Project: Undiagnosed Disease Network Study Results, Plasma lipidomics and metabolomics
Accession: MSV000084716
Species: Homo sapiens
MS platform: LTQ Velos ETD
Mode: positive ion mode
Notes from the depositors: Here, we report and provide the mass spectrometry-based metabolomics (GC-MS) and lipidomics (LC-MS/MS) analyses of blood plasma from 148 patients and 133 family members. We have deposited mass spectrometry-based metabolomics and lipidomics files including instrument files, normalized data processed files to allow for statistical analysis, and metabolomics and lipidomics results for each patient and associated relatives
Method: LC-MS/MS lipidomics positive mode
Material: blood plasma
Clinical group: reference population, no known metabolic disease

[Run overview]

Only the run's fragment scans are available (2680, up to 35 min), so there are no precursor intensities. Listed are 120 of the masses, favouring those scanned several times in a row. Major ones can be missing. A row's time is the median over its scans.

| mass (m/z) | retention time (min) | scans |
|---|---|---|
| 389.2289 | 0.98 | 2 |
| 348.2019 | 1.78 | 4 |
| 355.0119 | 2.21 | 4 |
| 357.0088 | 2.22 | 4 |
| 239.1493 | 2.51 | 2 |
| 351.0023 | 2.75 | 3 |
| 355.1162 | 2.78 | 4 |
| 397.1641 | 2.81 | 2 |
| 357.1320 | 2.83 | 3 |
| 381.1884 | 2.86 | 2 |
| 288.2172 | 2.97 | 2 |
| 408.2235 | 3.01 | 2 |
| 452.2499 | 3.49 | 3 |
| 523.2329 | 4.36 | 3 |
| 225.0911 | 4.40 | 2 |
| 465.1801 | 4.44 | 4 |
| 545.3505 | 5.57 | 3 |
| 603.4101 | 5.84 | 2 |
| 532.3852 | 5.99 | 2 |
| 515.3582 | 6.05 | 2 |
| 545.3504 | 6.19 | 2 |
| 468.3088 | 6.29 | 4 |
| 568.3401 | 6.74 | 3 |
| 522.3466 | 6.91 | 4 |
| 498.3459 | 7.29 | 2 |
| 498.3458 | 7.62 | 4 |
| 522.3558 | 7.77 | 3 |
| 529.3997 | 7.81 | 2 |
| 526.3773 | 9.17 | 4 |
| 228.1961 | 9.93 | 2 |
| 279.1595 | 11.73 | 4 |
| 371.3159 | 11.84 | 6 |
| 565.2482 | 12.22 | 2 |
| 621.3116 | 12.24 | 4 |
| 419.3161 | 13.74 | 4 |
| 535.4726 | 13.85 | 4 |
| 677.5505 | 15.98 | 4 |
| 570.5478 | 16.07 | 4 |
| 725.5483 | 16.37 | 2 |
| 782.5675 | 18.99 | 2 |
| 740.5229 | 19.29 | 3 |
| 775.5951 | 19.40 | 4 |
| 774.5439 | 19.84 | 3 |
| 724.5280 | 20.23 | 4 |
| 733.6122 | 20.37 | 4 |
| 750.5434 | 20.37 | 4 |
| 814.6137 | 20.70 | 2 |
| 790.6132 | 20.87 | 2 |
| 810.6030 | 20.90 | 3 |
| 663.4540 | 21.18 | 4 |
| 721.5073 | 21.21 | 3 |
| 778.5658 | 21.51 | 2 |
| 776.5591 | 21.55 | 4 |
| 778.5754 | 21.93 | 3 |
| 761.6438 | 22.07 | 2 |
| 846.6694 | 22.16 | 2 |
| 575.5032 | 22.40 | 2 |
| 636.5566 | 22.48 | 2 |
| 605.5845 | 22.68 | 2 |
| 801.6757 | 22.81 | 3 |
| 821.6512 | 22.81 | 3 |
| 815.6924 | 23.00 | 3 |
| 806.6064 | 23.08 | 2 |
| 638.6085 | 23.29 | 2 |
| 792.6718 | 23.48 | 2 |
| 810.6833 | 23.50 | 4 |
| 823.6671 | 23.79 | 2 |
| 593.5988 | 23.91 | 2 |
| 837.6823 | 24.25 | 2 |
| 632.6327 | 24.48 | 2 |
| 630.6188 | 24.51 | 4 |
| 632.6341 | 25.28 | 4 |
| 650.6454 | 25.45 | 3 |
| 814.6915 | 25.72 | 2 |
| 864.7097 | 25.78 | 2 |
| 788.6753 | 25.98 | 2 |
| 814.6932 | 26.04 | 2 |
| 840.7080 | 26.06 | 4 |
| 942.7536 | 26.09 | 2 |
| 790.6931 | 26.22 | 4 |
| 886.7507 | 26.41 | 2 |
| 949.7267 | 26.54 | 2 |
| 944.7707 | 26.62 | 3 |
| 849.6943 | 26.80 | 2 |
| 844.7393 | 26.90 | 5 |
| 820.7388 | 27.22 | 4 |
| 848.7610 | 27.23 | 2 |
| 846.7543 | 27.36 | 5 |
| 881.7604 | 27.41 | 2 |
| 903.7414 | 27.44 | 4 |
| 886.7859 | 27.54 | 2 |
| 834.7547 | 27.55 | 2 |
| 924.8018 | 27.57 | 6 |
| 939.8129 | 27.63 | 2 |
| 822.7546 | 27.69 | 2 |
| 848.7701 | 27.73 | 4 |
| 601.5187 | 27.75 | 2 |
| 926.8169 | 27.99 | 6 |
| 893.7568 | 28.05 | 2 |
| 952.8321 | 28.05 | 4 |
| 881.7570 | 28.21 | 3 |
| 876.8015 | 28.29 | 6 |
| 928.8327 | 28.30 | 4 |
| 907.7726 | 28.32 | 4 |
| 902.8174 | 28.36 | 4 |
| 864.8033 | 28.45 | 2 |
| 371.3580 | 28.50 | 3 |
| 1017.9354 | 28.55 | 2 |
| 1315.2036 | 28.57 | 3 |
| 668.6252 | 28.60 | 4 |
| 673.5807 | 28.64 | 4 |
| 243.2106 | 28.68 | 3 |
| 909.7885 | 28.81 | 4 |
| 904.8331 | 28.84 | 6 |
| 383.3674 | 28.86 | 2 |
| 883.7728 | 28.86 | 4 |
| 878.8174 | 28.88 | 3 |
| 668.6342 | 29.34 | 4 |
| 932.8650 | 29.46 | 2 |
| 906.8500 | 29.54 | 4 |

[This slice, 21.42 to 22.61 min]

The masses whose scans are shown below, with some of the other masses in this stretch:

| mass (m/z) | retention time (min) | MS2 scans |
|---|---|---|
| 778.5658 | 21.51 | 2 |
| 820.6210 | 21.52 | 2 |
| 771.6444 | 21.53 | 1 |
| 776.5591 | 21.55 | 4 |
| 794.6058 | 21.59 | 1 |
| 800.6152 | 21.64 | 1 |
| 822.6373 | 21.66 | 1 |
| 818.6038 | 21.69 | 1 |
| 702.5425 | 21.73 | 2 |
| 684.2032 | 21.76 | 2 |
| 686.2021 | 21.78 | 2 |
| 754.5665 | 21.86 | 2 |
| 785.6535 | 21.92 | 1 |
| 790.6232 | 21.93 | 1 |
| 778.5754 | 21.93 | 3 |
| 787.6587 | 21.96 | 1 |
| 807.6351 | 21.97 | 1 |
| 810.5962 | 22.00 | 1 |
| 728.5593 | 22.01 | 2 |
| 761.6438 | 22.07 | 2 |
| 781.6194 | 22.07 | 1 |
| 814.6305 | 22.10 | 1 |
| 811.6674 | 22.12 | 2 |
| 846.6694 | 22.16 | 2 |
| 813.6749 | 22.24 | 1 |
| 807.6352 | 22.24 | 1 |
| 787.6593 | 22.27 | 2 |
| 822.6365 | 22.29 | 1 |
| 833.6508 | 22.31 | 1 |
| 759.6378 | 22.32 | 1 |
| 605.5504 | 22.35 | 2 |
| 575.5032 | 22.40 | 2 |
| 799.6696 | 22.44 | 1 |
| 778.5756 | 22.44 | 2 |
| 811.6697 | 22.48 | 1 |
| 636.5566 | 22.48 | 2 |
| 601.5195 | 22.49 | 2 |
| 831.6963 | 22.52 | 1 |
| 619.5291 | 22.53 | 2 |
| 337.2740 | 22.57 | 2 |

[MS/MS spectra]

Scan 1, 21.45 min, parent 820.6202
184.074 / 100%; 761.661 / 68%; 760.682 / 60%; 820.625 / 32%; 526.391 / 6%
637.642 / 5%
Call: [M+H]+ of PC O-40:6, C48H86NO7P (rule-based lipid annotation).
Peaks: 820.625: precursor; 526.391: C33H52NO4+; 184.074: C5H15NO4P+

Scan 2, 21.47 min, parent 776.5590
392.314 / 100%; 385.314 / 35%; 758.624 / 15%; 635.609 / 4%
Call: The ion is C45H79NO7P+. A better scan would help confirm this.

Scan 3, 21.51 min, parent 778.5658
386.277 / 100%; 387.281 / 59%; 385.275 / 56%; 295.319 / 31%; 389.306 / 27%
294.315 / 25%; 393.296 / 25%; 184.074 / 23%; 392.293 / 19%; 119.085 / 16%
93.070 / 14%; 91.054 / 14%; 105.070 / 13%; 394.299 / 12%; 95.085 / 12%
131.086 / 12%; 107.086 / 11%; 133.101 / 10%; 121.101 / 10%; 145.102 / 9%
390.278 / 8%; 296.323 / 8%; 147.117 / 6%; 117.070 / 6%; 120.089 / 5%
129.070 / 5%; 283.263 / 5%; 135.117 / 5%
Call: Ion formula probably C45H79NO7P+. The selected precursor is its M+2 isotope peak.

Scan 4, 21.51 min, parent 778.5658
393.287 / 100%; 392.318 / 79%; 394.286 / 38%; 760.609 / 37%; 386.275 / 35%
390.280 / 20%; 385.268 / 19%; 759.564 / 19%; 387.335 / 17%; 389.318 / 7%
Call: Ion formula probably C45H79NO7P+. The selected precursor is its M+2 isotope peak.

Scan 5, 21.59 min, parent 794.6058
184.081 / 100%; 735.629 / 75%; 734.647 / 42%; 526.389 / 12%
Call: Ion formula probably C46H85NO7P+. Some main peaks are unassigned, so the spectrum may be mixed.

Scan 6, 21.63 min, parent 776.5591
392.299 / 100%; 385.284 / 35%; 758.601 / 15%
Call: Ion formula probably C45H79NO7P+. A better scan would help confirm this.

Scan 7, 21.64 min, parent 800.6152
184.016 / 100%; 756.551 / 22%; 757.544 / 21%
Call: Likely the lipid PE 40:2 (C45H86NO8P, [M+H]+).
Peaks: 184.016: C7H7NO3P+

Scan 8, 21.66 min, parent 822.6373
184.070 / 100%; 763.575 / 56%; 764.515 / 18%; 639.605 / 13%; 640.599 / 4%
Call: Ion formula probably C48H89NO7P+. A better scan would help confirm this.

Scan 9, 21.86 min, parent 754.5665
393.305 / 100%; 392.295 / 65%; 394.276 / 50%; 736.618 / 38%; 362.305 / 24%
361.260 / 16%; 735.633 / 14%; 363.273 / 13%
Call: Ion formula probably C43H79NO7P+. The selected precursor is its M+2 isotope peak.

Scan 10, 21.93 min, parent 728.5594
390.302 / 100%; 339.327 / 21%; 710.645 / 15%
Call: Tentatively the lipid PE 36:1 (C41H80NO8P, [M+H-H2O]+).
Peaks: 390.302: C24H40NO3+; 339.327: C22H43O2+

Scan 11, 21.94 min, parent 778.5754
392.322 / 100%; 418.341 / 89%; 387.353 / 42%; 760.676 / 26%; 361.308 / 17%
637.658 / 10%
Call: Likely formula C45H82NO8P ([M+H-H2O]+, ion C45H81NO7P+).

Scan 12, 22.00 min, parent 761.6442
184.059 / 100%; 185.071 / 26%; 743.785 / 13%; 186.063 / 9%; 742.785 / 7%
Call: Ion formula probably C43H88N2O6P+. The selected precursor is its M+2 isotope peak.

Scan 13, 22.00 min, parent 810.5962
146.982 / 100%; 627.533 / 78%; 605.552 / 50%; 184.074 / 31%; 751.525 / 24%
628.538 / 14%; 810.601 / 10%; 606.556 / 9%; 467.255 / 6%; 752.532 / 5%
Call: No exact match. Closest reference: PC 34:1 ([M+Na]+ 782.5670), shifted by +28.0313 (+C2H4). (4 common, 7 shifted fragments) Formula C44H86NO8P, [M+Na]+. Most simply C2H4 more (chain two carbons longer, or two methyls), position undetermined. The formula is firmer than the structure.
Peaks: 810.601: precursor; 751.525: C41H77NaO8P+ (loss of C3H9N); 605.552: C39H73O4+; 467.255: C23H41NaO6P+; 146.982: C2H5NaO4P+

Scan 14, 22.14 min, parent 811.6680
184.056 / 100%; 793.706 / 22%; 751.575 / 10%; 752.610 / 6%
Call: Ion formula probably C47H92N2O6P+. A better scan would help confirm this. Some main peaks are unassigned, so the spectrum may be mixed.

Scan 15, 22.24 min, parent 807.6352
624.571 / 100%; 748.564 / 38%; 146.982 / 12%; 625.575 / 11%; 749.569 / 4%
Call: Tentatively the lipid SM 40:2;O2 (C45H89N2O6P, [M+Na]+).
Peaks: 748.564: C42H80NNaO6P+ (loss of C3H9N); 146.982: C2H5NaO4P+

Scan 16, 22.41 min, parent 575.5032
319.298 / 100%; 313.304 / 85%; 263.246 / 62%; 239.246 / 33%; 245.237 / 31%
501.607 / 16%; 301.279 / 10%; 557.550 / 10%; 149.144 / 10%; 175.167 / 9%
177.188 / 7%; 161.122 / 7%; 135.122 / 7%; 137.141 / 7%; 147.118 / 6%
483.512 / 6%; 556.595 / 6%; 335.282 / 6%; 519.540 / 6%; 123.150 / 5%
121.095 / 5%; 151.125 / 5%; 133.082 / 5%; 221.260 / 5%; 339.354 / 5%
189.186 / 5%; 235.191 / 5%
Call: The ion is C37H67O4+. A better scan would help confirm this. Some main peaks are unassigned, so the spectrum may be mixed.

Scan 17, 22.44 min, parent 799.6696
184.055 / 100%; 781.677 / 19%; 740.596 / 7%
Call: The ion is C46H92N2O6P+. A better scan would help confirm this. Some main peaks are unassigned, so the spectrum may be mixed.

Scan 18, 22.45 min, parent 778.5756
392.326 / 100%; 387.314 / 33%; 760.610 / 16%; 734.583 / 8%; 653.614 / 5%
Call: Ion formula probably C45H81NO7P+. A better scan would help confirm this.

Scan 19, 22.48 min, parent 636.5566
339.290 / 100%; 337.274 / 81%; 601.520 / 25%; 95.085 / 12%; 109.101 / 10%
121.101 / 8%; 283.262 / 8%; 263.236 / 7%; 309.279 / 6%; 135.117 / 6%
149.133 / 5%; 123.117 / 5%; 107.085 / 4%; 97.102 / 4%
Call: The fragments point to diacylglycerol: DG 18:1_18:2, C39H70O5, [M+NH4]+.
Peaks: 601.520: C39H69O4+ (loss of H2O + NH3); 339.290: C21H39O3+; 337.274: C21H37O3+; 309.279: C20H37O2+; 263.236: C18H31O+; 149.133: C11H17+; 135.117: C10H15+; 123.117: C9H15+; 121.101: C9H13+; 109.101: C8H13+; 107.085: C8H11+; 97.102: C7H13+; 95.085: C7H11+

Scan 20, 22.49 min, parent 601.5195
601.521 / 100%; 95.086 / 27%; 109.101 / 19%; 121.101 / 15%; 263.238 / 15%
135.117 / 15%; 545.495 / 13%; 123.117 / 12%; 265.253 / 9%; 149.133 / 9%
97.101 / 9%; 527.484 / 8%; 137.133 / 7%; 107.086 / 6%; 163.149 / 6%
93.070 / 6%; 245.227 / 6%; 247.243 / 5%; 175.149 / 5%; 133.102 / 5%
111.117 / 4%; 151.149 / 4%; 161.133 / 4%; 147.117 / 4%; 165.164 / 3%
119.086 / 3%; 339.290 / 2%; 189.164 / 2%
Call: Comes out with scan 19, and together they fit one molecule, C39H70O5, as [M+NH4]+ there and [M+H-H2O]+ here. The ion is then C39H69O4+.
Peaks: 601.521: precursor; 545.495: C36H65O3+ (loss of C3H4O); 527.484: C36H63O2+ (loss of C3H6O2); 339.290: C21H39O3+; 265.253: C18H33O+; 263.238: C18H31O+; 247.243: C18H31+; 245.227: C18H29+; 189.164: C14H21+; 175.149: C13H19+; 165.164: C12H21+; 163.149: C12H19+; 161.133: C12H17+; 151.149: C11H19+; 149.133: C11H17+; 147.117: C11H15+; 137.133: C10H17+; 135.117: C10H15+; 133.102: C10H13+; 123.117: C9H15+; 121.101: C9H13+; 119.086: C9H11+; 111.117: C8H15+; 109.101: C8H13+; 107.086: C8H11+; 97.101: C7H13+; 95.086: C7H11+; 93.070: C7H9+

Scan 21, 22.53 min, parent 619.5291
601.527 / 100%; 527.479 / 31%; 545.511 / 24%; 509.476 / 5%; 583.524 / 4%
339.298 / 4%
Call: Elutes with scan 19, and the two masses fit one molecule, C39H70O5, as [M+NH4]+ there and [M+H]+ here. The ion is then C39H71O5+.

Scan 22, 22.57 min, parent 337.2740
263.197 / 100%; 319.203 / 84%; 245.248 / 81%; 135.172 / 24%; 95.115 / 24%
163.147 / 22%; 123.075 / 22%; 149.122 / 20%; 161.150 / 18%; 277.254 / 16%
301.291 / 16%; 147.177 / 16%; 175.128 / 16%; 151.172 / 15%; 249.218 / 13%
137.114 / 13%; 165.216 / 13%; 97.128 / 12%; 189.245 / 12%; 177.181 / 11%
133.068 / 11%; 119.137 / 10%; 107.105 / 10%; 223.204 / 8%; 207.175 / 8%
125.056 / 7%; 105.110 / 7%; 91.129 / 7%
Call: Ion formula probably C21H37O3+. Some main peaks are unassigned, so the spectrum may be mixed.

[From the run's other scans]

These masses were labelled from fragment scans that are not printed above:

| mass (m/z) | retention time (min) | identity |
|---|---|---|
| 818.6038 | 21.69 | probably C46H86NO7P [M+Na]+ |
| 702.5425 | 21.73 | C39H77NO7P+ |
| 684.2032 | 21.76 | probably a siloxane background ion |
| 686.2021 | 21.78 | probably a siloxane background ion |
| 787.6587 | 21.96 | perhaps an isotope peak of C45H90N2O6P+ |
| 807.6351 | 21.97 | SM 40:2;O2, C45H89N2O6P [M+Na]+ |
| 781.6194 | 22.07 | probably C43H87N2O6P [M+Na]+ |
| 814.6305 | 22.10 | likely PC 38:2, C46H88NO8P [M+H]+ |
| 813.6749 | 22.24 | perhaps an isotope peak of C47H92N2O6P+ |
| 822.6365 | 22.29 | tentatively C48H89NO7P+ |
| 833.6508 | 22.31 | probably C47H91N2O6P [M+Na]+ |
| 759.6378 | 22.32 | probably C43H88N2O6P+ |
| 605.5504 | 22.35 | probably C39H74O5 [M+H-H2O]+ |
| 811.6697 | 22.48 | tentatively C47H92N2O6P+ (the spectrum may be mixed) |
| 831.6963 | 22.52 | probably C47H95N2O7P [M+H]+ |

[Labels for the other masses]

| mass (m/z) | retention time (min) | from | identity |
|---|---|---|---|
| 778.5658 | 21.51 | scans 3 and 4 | perhaps an isotope peak of C45H79NO7P+ |
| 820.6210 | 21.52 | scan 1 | PC O-40:6, C48H86NO7P [M+H]+ |
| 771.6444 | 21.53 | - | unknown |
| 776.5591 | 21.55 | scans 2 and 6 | probably C45H79NO7P+ |
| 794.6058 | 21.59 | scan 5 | tentatively C46H85NO7P+ (the spectrum may be mixed) |
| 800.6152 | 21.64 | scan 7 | likely PE 40:2, C45H86NO8P [M+H]+ |
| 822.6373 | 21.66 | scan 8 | tentatively C48H89NO7P+ |
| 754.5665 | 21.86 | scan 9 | perhaps an isotope peak of C43H79NO7P+ |
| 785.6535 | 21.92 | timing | probably [M+H]+ of the molecule that gives 807.6351 (SM 40:2;O2) |
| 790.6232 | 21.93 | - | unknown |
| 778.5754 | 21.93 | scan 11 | probably C45H82NO8P [M+H-H2O]+ |
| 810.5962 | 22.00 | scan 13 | probably C44H86NO8P [M+Na]+ |
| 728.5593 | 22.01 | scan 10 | tentatively PE 36:1, C41H80NO8P [M+H-H2O]+ |
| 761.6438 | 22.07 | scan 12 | perhaps an isotope peak of C43H88N2O6P+ |
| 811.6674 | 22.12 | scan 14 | tentatively C47H92N2O6P+ (the spectrum may be mixed) |
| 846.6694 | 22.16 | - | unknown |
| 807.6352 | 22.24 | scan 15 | tentatively SM 40:2;O2, C45H89N2O6P [M+Na]+ |
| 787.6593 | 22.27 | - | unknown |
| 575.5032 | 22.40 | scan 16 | probably C37H67O4+ (the spectrum may be mixed) |
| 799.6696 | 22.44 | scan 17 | probably C46H92N2O6P+ (the spectrum may be mixed) |
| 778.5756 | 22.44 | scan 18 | tentatively C45H81NO7P+ |
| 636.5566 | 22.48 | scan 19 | DG 18:1_18:2, C39H70O5 [M+NH4]+ |
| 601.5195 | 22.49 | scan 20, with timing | probably [M+H-H2O]+ of the molecule that gives 636.5566 (DG 18:1_18:2) |
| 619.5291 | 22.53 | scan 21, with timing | probably [M+H]+ of the molecule that gives 636.5566 (DG 18:1_18:2) |
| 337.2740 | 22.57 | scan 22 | tentatively C21H37O3+ (the spectrum may be mixed) |

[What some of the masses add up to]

- At 21.97 min, 2 masses probably come from one molecule, SM 40:2;O2 (C45H89N2O6P): 807.6351 [M+Na]+ and 785.6535 [M+H]+.
- At 22.48 min, 3 masses probably come from one molecule, DG 18:1_18:2 (C39H70O5): 636.5566 [M+NH4]+, 619.5291 [M+H]+ and 601.5195 [M+H-H2O]+.